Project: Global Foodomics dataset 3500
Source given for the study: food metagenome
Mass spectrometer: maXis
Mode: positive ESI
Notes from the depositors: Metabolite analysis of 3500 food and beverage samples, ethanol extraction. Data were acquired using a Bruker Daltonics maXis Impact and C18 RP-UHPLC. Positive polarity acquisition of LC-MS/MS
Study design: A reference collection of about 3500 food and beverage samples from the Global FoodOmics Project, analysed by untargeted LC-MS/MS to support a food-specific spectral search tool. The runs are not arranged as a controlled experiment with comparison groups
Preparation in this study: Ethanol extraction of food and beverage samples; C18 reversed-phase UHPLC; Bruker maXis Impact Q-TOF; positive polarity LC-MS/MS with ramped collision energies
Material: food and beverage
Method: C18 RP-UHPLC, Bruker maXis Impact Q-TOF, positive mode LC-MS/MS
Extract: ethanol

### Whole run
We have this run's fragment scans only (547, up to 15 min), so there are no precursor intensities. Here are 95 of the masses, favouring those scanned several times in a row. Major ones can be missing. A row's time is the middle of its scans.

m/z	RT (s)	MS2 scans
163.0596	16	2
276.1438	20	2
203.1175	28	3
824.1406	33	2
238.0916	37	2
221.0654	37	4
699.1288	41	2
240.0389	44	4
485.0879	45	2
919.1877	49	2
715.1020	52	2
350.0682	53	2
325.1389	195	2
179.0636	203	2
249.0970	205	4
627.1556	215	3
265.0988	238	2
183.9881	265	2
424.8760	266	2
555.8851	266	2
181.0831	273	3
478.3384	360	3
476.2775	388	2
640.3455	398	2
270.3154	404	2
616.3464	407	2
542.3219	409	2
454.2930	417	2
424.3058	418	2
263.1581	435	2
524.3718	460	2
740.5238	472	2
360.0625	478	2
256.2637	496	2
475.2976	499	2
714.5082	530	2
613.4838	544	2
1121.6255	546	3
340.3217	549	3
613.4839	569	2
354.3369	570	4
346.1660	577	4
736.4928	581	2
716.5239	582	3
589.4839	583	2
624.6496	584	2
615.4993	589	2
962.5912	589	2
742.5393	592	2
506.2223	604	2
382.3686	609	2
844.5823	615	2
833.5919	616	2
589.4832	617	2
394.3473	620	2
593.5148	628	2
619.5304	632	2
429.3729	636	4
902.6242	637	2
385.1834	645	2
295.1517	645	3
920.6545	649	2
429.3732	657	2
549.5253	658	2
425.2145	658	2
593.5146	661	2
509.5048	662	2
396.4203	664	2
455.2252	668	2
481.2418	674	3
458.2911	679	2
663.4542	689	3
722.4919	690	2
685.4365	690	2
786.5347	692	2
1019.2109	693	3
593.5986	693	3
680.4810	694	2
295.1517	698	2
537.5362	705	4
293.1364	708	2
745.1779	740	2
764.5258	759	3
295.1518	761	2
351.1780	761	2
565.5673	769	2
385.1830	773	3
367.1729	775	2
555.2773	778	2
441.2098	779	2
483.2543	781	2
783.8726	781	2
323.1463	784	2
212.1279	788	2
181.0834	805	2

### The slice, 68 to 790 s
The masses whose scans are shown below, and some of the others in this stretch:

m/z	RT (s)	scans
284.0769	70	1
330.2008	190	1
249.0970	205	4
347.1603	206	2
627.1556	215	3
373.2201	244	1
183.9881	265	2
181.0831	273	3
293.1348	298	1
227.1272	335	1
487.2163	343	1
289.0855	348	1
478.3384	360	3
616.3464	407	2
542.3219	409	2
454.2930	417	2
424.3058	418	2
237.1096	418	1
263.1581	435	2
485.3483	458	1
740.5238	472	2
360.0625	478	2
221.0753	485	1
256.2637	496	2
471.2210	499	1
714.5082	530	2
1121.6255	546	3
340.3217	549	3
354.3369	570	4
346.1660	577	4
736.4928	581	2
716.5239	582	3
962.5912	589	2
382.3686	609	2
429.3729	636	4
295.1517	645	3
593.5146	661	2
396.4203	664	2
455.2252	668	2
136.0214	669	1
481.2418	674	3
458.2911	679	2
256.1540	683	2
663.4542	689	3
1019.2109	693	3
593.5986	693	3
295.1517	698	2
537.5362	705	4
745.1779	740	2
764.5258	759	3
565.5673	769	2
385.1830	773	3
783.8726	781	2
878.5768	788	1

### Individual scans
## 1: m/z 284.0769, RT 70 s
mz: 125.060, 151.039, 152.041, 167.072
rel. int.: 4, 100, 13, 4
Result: Tentative composition C12H14NO7+. Estimated probability 0.81.
Annotated peaks: 125.060 C7H9O2+; 151.039 C8H7O3+

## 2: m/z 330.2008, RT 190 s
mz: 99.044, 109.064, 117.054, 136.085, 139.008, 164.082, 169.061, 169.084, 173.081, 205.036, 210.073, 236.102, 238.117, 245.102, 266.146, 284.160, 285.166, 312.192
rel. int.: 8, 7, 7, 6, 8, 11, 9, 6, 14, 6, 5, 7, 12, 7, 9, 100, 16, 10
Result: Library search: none. Candidate ion formulas, none certain: C15H28N3O5+, score 0.10. Mass differences fit C2H6O to 284.160. Small ions: 117.054 C5H9O3+.

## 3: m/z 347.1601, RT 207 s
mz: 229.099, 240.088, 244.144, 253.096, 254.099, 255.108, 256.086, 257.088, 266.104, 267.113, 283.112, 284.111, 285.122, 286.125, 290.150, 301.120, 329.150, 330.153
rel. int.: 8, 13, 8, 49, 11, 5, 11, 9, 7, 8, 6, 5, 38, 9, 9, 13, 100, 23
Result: Likely formula C18H22N2O5 ([M+H]+, ion C18H23N2O5+). Estimated probability 0.73.
Annotated peaks: 240.088 C14H12N2O2+•; 253.096 C15H13N2O2+; 267.113 C16H15N2O2+; 285.122 C16H17N2O3+ (loss of C2H6O2); 329.150 C18H21N2O4+ (loss of H2O)

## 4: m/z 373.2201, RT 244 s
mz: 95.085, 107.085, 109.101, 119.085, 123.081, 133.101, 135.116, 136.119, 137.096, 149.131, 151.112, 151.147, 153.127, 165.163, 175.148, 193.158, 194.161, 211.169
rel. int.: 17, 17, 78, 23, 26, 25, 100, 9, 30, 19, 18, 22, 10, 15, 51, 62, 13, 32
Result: Likely formula C19H32O7 ([M+H]+, ion C19H33O7+). Estimated probability 0.97. Likely class: Fatty Acyls.
Chance of each structure for C19H32O7 [M+H]+: CC1=CC(=O)CC(C)(C)C1CCC(C)OC1OC(CO)C(O)C(O)C1O (0.12); something else (0.88)
Annotated peaks: 95.085 C7H11+; 107.085 C8H11+; 109.101 C8H13+; 119.085 C9H11+; 133.101 C10H13+; 135.116 C10H15+; 137.096 C9H13O+; 151.112 C10H15O+; 151.147 C11H19+; 153.127 C10H17O+; 165.163 C12H21+; 175.148 C13H19+; 193.158 C13H21O+; 211.169 C13H23O2+

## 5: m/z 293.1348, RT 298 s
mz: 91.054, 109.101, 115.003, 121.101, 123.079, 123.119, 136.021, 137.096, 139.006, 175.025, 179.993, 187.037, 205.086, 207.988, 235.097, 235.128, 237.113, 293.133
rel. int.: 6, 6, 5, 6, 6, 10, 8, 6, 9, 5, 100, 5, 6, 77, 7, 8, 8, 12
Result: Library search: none. No confident formula. Small ions: 137.096 C9H13O+, 121.101 C9H13+, 109.101 C8H13+, 91.054 C7H7+.

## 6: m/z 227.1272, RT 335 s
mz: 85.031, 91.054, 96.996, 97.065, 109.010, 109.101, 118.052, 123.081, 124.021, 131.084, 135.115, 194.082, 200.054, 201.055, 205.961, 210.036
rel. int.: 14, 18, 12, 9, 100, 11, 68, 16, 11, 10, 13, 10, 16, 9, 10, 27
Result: Tentative composition C12H19O4+. This spectrum alone may not be enough to confirm it.

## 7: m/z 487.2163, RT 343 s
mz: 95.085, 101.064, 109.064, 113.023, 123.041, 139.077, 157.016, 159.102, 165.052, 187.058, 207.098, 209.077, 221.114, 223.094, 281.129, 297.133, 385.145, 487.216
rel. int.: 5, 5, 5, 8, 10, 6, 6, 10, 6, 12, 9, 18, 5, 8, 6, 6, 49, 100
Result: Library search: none. No confident formula. Small ions: 113.023 C5H5O3+, 95.085 C7H11+.

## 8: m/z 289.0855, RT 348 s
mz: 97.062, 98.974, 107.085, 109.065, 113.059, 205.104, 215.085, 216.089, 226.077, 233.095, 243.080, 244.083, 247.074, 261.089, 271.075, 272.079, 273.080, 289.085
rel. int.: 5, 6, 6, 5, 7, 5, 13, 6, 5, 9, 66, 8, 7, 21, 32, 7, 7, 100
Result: Likely formula C19H12O3 ([M+H]+, ion C19H13O3+). Estimated probability 0.83.
Annotated peaks: 215.085 C17H11+ (loss of C2H2O3); 233.095 C17H13O+ (loss of C2O2); 243.080 C18H11O+ (loss of CH2O2); 247.074 C17H11O2+ (loss of C2H2O); 261.089 C18H13O2+ (loss of CO); 271.075 C19H11O2+ (loss of H2O); 289.085 C19H13O3+ precursor

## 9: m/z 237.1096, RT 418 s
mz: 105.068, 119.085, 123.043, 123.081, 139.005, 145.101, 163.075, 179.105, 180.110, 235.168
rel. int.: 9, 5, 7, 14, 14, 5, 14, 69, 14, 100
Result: Tentative composition C11H18NaO4+. This spectrum alone may not be enough to confirm it. Some main peaks are unassigned, so the spectrum may be mixed.

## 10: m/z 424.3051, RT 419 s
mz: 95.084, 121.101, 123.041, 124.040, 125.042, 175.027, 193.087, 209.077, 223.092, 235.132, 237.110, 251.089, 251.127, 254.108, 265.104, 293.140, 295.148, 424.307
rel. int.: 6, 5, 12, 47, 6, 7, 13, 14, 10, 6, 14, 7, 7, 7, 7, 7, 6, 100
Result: Tentative composition C24H42NO5+.

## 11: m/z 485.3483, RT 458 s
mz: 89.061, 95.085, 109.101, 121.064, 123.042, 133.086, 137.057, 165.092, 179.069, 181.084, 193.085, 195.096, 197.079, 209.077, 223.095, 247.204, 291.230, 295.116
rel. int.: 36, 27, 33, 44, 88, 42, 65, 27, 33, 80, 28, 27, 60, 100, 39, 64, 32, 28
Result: Tentative composition C27H49O7+. This scan alone may not settle the call.

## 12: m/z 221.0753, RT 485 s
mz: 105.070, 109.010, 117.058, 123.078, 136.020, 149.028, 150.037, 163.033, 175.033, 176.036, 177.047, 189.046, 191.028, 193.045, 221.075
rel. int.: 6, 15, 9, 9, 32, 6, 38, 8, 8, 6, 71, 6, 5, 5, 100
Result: [M+H]+ of C11H12N2OS; probably 2-(4-Morpholinyl)benzothiazole, c1ccc2sc(N3CCOCC3)nc2c1 or a near isomer. Estimated probability 0.81. Likely class: Benzothiazoles.
Chance of each structure for C11H12N2OS [M+H]+: 2-(4-Morpholinyl)benzothiazole, c1ccc2sc(N3CCOCC3)nc2c1 (0.46); something else (0.54)
Annotated peaks: 105.070 C8H9+; 109.010 C6H5S+; 117.058 C8H7N+•; 150.037 C8H8NS+ (loss of C3H5NO); 177.047 C9H9N2S+ (loss of C2H4O); 221.075 C11H13N2OS+ precursor

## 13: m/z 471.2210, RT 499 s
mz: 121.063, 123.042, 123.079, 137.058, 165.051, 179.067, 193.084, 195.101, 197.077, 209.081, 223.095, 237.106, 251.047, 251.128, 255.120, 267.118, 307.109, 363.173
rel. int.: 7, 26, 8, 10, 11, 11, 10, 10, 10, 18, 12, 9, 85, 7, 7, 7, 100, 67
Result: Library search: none. No confident formula.

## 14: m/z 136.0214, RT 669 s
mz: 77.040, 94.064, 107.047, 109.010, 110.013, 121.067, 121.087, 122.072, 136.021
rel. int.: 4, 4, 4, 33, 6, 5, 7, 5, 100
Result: Tentative composition C7H6NS+. This spectrum alone may not be enough to confirm it.

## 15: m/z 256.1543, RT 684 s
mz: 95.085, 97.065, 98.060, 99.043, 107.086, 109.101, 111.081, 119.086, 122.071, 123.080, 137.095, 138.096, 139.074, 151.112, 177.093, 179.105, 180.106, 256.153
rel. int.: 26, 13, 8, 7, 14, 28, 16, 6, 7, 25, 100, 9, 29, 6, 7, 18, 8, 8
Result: Ion formula C13H22NO4+; adduct and structure open. Estimated probability 0.97.
Annotated peaks: 95.085 C7H11+; 97.065 C6H9O+; 98.060 C5H8NO+; 99.043 C5H7O2+; 107.086 C8H11+; 109.101 C8H13+; 111.081 C7H11O+; 119.086 C9H11+; 123.080 C8H11O+; 137.095 C9H13O+; 151.112 C10H15O+; 256.153 C13H22NO4+ precursor

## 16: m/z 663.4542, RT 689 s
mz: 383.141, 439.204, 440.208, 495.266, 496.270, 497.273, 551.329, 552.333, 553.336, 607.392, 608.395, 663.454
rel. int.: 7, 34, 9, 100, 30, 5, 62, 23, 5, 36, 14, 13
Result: Level 2: Tris(2,4-di-tert-butylphenyl)phosphate | C42H63O4P | [M+H]+ | O=P(Oc1ccc(C(C)(C)C)cc1C(C)(C)C)(Oc1ccc(C(C)(C)C)cc1C(C)(C)C)Oc1ccc(C(C)(C)C)cc1C(C)(C)C. (Organic acids and derivatives / Organic phosphoric acids and derivatives).
Annotated peaks: 383.141 C22H24O4P+; 439.204 C26H32O4P+; 495.266 C30H40O4P+; 551.329 C34H48O4P+; 607.392 C38H56O4P+ (loss of C4H8); 663.454 C42H64O4P+ precursor

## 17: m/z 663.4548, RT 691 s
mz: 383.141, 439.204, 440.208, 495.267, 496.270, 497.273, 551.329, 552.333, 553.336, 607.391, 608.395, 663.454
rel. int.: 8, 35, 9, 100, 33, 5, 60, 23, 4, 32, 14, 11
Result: Level 2: Tris(2,4-di-tert-butylphenyl)phosphate | C42H63O4P | [M+H]+ | CC(C)(C)c1ccc(OP(=O)(Oc2ccc(C(C)(C)C)cc2C(C)(C)C)Oc2ccc(C(C)(C)C)cc2C(C)(C)C)c(C(C)(C)C)c1. (Organic phosphoric acids and derivatives).
Annotated peaks: 383.141 C22H24O4P+; 439.204 C26H32O4P+; 495.267 C30H40O4P+; 551.329 C34H48O4P+; 607.391 C38H56O4P+ (loss of C4H8); 663.454 C42H64O4P+ precursor

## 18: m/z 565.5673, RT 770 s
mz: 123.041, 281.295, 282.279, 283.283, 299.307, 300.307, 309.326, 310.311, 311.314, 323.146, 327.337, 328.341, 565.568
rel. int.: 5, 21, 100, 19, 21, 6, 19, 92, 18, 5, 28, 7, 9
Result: Likely formula C36H72N2O2 ([M+H]+, ion C36H73N2O2+). Estimated probability 0.97.
Chance of each structure for C36H72N2O2 [M+H]+: N-[2-(hexadecanoylamino)ethyl]octadecanamide, CCCCCCCCCCCCCCCCCC(=O)NCCNC(=O)CCCCCCCCCCCCCCC (0.52); something else (0.48)
Annotated peaks: 281.295 C18H37N2+; 282.279 C18H36NO+; 299.307 C18H39N2O+; 309.326 C20H41N2+; 310.311 C20H40NO+; 327.337 C20H43N2O+; 565.568 C36H73N2O2+ precursor

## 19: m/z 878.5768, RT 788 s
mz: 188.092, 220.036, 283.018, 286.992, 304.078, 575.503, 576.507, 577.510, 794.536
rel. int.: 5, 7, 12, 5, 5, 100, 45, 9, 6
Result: [M+H]+ of C45H84NO13P; a weak lead is CCCCCC=CCC=CCCCCCCCC(=O)OC(COC(=O)CCCCCCCCCCCCCCC)COP(=O)(O)OCCNCC1(O)OCC(O)C(O)C1O or something close to it. Estimated probability 0.59. Likely class: Glycerophospholipids.
Annotated peaks: 188.092 C8H14NO4+; 220.036 C7H11NO5P+; 304.078 C8H19NO9P+; 575.503 C37H67O4+

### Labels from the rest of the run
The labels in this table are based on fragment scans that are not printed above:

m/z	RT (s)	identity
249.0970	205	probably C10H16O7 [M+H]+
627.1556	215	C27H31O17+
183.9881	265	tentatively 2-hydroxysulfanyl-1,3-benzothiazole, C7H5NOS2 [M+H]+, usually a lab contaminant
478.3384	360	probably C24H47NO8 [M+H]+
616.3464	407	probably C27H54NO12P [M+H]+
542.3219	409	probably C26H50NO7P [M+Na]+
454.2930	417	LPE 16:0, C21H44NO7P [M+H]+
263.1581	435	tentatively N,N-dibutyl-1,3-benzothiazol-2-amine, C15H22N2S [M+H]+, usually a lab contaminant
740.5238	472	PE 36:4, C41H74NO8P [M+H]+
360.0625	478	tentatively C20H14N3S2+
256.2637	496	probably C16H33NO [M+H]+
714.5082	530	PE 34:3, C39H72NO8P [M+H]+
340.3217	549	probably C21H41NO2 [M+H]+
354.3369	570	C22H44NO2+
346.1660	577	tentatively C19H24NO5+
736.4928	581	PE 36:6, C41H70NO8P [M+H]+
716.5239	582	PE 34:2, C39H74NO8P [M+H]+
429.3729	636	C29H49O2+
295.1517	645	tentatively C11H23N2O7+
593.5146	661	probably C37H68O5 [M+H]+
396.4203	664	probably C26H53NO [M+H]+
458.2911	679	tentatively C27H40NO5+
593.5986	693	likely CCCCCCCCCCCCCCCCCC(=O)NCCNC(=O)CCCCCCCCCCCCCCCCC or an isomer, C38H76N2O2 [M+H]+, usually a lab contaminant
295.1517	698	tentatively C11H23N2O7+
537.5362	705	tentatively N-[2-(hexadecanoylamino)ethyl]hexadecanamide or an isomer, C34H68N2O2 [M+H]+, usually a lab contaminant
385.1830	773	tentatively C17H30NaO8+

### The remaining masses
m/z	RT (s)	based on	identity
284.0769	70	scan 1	tentatively C12H14NO7+
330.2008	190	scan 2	no label
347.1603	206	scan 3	probably C18H22N2O5 [M+H]+
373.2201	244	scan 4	probably C19H32O7 [M+H]+
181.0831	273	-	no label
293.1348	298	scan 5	no label
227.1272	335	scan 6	tentatively C12H19O4+
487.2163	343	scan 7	no label
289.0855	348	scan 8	probably C19H12O3 [M+H]+
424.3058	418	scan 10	tentatively C24H42NO5+
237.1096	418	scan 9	tentatively C11H18NaO4+ (the spectrum may be mixed)
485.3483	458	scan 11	tentatively C27H49O7+
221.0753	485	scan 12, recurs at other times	likely 2-(4-Morpholinyl)benzothiazole or an isomer, C11H12N2OS [M+H]+, usually a lab contaminant (perhaps background, or a peak's tail)
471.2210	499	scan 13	no label
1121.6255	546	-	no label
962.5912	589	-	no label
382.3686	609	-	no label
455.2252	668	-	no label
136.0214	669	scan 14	tentatively C7H6NS+
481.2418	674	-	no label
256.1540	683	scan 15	C13H22NO4+
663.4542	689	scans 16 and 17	putatively Tris(2,4-di-tert-butylphenyl)phosphate, C42H63O4P [M+H]+, usually a lab contaminant
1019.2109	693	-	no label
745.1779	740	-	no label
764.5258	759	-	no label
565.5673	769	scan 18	probably C36H72N2O2 [M+H]+
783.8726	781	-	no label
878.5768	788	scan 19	tentatively CCCCCC=CCC=CCCCCCCCC(=O)OC(COC(=O)CCCCCCCCCCCCCCC)COP(=O)(O)OCCNCC1(O)OCC(O)C(O)C1O or an isomer, C45H84NO13P [M+H]+